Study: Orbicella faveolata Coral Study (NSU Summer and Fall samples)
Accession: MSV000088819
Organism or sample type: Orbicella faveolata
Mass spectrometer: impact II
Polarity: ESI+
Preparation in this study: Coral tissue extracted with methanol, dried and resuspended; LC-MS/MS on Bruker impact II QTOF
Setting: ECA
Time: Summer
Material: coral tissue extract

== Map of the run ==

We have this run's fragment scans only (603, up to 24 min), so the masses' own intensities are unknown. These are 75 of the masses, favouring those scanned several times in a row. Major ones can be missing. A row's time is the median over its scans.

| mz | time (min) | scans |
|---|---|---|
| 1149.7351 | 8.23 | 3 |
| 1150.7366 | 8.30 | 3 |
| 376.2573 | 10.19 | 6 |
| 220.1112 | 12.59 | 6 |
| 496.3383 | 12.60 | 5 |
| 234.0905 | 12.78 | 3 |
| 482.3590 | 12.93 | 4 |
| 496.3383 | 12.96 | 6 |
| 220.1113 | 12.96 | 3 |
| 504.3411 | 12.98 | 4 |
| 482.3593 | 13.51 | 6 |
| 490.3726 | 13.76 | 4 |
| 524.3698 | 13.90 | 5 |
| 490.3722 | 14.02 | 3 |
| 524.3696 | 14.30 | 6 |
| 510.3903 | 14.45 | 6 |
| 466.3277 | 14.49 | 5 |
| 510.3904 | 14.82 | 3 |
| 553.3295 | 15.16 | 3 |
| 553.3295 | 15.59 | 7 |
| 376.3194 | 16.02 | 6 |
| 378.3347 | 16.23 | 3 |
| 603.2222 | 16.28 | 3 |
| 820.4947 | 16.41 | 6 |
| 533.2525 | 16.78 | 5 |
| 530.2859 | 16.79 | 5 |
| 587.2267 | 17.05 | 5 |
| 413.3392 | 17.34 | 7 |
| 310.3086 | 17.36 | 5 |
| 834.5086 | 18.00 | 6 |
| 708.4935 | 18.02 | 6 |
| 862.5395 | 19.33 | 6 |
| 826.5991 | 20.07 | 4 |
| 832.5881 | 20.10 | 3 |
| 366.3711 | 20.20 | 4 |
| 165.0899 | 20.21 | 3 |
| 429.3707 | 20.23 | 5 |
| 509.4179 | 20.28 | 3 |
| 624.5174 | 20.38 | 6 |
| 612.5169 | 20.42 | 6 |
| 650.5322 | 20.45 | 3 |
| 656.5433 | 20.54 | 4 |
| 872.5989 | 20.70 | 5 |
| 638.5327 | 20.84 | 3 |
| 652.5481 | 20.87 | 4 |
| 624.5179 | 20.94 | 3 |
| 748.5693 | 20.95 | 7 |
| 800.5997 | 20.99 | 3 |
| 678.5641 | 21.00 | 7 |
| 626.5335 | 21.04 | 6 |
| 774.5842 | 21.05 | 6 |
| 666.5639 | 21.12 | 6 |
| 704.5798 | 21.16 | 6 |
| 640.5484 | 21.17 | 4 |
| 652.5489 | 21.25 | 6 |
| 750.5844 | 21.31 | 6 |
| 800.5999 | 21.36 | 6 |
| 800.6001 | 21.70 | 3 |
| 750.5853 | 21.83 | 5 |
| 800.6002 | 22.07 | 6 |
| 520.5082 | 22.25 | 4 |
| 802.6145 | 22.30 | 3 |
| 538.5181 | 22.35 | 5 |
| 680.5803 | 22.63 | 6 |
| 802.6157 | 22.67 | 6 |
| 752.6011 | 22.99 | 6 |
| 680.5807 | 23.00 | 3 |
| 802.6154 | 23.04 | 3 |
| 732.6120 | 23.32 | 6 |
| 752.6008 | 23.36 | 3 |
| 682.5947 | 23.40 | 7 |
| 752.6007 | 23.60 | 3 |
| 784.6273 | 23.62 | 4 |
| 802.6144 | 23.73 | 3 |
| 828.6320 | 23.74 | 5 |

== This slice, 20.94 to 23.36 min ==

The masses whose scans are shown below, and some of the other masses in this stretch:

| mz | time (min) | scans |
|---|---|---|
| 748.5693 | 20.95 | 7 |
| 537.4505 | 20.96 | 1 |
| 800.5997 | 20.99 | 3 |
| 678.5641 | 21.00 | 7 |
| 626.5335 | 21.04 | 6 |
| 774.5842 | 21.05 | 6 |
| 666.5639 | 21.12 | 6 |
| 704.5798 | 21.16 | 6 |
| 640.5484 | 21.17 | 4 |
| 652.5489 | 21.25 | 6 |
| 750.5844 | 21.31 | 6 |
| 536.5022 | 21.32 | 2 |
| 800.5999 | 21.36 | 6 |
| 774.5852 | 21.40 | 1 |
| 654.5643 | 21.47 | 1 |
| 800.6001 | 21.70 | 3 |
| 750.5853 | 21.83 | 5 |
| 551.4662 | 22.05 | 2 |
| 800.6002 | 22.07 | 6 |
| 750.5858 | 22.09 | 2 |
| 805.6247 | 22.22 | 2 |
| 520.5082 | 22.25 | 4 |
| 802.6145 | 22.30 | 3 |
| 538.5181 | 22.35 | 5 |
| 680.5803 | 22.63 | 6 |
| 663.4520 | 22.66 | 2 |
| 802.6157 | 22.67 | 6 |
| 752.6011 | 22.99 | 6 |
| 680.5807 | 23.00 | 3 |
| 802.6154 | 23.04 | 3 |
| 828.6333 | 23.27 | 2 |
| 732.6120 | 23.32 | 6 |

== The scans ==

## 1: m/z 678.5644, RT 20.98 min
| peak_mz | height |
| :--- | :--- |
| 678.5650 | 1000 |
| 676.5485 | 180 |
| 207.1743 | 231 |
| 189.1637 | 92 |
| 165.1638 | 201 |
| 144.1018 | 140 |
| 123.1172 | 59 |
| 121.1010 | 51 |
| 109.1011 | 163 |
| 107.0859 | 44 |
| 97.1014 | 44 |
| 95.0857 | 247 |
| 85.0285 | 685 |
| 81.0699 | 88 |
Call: Best ion formula, uncertain: C41H76NO6+. Another ion of the same compound would help confirm this. Estimated probability 0.74.
Fragment ions:
81.0699 C6H9+
85.0285 C4H5O2+
95.0857 C7H11+
97.1014 C7H13+
107.0859 C8H11+
109.1011 C8H13+
121.1010 C9H13+
123.1172 C9H15+
144.1018 C7H14NO2+
165.1638 C12H21+
189.1637 C14H21+
207.1743 C14H23O+
678.5650 C41H76NO6+ (precursor)

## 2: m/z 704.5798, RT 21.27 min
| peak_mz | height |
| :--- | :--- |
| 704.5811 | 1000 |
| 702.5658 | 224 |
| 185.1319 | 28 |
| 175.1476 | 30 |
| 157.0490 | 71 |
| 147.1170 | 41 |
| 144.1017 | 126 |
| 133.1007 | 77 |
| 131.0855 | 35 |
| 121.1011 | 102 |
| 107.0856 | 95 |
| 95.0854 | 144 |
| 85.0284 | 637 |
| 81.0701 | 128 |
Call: The ion is best explained as C43H78NO6+.
Fragment ions:
81.0701 C6H9+
85.0284 C4H5O2+
95.0854 C7H11+
107.0856 C8H11+
121.1011 C9H13+
131.0855 C10H11+
133.1007 C10H13+
147.1170 C11H15+
157.0490 C7H9O4+
175.1476 C13H19+
185.1319 C14H17+
704.5811 C43H78NO6+ (precursor)

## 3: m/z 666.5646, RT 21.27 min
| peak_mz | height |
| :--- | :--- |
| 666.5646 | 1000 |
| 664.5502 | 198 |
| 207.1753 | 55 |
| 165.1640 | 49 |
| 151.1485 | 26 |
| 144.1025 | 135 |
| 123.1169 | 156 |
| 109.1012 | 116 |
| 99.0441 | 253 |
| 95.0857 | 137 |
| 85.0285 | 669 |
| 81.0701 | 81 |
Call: Precursor ion composition C40H76NO6+; no structure assigned.
Fragment ions:
81.0701 C6H9+
85.0285 C4H5O2+
95.0857 C7H11+
99.0441 C5H7O2+
109.1012 C8H13+
123.1169 C9H15+
165.1640 C12H21+
207.1753 C14H23O+
666.5646 C40H76NO6+ (precursor)

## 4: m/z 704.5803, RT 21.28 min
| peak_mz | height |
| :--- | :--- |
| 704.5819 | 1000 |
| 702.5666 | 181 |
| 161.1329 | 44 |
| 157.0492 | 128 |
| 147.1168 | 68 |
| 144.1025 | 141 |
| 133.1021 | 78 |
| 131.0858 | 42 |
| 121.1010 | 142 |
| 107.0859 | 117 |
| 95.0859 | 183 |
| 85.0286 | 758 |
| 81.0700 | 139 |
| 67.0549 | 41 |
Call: Level 4: C43H78NO6+.
Fragment ions:
67.0549 C5H7+
81.0700 C6H9+
85.0286 C4H5O2+
95.0859 C7H11+
107.0859 C8H11+
121.1010 C9H13+
131.0858 C10H11+
133.1021 C10H13+
147.1168 C11H15+
157.0492 C7H9O4+
161.1329 C12H17+
704.5819 C43H78NO6+ (precursor)

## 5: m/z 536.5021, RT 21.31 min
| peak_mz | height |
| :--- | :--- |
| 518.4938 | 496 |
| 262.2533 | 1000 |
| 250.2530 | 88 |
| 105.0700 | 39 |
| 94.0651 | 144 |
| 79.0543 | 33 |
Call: Ion C34H66NO3+, likely [M+H]+ of C34H65NO3; structure open. Estimated probability 1.00.
Fragment ions:
94.0651 C6H8N+
250.2530 C17H32N+
262.2533 C18H32N+
518.4938 C34H64NO2+ loss of H2O

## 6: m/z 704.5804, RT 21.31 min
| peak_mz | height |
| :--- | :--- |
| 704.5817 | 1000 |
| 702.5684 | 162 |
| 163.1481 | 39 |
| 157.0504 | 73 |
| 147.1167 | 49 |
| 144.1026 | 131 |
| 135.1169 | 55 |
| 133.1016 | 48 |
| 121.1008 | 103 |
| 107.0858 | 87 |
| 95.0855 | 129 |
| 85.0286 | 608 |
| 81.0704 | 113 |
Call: Level 4: C43H78NO6+.
Fragment ions:
81.0704 C6H9+
85.0286 C4H5O2+
95.0855 C7H11+
107.0858 C8H11+
121.1008 C9H13+
133.1016 C10H13+
135.1169 C10H15+
147.1167 C11H15+
157.0504 C7H9O4+
163.1481 C12H19+
704.5817 C43H78NO6+ (precursor)

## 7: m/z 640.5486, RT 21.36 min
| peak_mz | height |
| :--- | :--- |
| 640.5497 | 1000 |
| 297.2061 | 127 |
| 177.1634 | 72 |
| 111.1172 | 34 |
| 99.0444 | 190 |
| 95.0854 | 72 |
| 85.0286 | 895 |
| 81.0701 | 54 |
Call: Formula only (level 4): ion C38H74NO6+; adduct uncertain.
Fragment ions:
81.0701 C6H9+
85.0286 C4H5O2+
95.0854 C7H11+
99.0444 C5H7O2+
177.1634 C13H21+
297.2061 C17H29O4+
640.5497 C38H74NO6+ (precursor)

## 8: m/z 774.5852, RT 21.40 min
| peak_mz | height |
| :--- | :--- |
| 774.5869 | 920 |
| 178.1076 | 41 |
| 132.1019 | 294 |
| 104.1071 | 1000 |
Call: Best ion formula, uncertain: C46H80NO8+.
Fragment ions:
104.1071 C5H14NO+
132.1019 C6H14NO2+
178.1076 C7H16NO4+
774.5869 C46H80NO8+ (precursor)

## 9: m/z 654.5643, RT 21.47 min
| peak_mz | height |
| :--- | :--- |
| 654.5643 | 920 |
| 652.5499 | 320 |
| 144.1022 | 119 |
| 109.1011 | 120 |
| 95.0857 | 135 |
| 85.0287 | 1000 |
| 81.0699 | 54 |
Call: Precursor ion composition C39H76NO6+; no structure assigned.
Fragment ions:
81.0699 C6H9+
85.0287 C4H5O2+
95.0857 C7H11+
109.1011 C8H13+
654.5643 C39H76NO6+ (precursor)

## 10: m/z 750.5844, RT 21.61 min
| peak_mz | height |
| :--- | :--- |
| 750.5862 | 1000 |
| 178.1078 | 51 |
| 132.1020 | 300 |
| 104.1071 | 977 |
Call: Ion formula C44H80NO8+; adduct and structure open. Estimated probability 0.99. Likely class: Glycerolipids.
Fragment ions:
104.1071 C5H14NO+
132.1020 C6H14NO2+
178.1078 C7H16NO4+
750.5862 C44H80NO8+ (precursor)

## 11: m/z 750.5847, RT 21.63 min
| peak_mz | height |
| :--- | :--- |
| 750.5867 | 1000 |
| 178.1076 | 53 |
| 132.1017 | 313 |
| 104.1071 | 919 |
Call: Ion formula C44H80NO8+; adduct and structure open. Estimated probability 0.99.
Fragment ions:
104.1071 C5H14NO+
132.1017 C6H14NO2+
178.1076 C7H16NO4+
750.5867 C44H80NO8+ (precursor)

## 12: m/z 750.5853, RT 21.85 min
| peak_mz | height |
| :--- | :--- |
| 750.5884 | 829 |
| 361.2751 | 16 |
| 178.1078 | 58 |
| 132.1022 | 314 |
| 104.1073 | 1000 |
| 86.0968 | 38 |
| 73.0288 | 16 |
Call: Ion formula C44H80NO8+; adduct and structure open. Estimated probability 0.99. Likely class: Glycerolipids.
Fragment ions:
104.1073 C5H14NO+
132.1022 C6H14NO2+
178.1078 C7H16NO4+
750.5884 C44H80NO8+ (precursor)

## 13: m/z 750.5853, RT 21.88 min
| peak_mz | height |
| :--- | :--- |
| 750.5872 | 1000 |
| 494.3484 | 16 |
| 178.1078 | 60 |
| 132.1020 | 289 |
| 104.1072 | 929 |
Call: Ion formula C44H80NO8+; adduct and structure open. Estimated probability 0.99.
Fragment ions:
104.1072 C5H14NO+
132.1020 C6H14NO2+
178.1078 C7H16NO4+
750.5872 C44H80NO8+ (precursor)

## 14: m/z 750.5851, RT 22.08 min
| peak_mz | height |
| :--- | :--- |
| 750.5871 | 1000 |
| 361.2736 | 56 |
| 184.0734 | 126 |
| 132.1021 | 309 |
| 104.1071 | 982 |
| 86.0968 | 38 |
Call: Ion formula C44H80NO8+; adduct and structure open. Estimated probability 0.93.
Fragment ions:
104.1071 C5H14NO+
132.1021 C6H14NO2+
361.2736 C23H37O3+
750.5871 C44H80NO8+ (precursor)

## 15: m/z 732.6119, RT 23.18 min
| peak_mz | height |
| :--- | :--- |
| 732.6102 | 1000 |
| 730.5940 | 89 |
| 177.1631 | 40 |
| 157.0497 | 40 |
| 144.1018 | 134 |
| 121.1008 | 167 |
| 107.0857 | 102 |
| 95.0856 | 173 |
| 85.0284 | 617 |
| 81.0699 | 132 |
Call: Precursor ion composition C45H82NO6+; no structure assigned.
Fragment ions:
81.0699 C6H9+
85.0284 C4H5O2+
95.0856 C7H11+
107.0857 C8H11+
121.1008 C9H13+
157.0497 C7H9O4+
177.1631 C13H21+
732.6102 C45H82NO6+ (precursor)

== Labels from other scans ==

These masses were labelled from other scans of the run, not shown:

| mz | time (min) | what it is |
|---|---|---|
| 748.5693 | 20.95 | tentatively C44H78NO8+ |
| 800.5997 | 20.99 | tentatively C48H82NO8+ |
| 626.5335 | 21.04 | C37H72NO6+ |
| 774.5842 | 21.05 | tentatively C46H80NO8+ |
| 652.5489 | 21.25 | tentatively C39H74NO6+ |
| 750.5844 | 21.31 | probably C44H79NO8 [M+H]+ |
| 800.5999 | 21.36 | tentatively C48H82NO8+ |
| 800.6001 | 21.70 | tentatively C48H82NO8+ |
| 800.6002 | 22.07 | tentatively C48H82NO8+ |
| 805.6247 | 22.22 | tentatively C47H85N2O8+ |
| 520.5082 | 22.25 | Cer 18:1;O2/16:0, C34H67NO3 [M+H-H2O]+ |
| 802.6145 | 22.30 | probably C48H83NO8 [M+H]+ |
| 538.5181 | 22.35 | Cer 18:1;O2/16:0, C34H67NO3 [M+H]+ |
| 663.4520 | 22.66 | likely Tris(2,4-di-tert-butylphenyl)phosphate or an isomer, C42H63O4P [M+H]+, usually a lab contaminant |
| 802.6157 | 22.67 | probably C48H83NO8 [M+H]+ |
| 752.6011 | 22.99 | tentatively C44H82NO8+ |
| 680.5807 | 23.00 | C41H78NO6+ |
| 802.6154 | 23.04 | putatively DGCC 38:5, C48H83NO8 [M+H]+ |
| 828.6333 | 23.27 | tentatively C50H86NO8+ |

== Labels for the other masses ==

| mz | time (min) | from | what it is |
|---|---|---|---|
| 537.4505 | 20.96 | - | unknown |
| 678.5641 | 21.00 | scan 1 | tentatively C41H76NO6+ |
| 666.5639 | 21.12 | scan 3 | C40H76NO6+ |
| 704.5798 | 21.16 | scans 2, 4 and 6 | C43H78NO6+ |
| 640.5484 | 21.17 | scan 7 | C38H74NO6+ |
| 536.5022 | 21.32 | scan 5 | probably C34H65NO3 [M+H]+ |
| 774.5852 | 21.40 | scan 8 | tentatively C46H80NO8+ |
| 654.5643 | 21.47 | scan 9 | C39H76NO6+ |
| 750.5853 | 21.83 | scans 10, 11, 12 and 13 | C44H80NO8+ |
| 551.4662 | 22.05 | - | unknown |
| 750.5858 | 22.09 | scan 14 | C44H80NO8+ |
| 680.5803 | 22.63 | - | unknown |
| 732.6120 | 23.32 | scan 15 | C45H82NO6+ |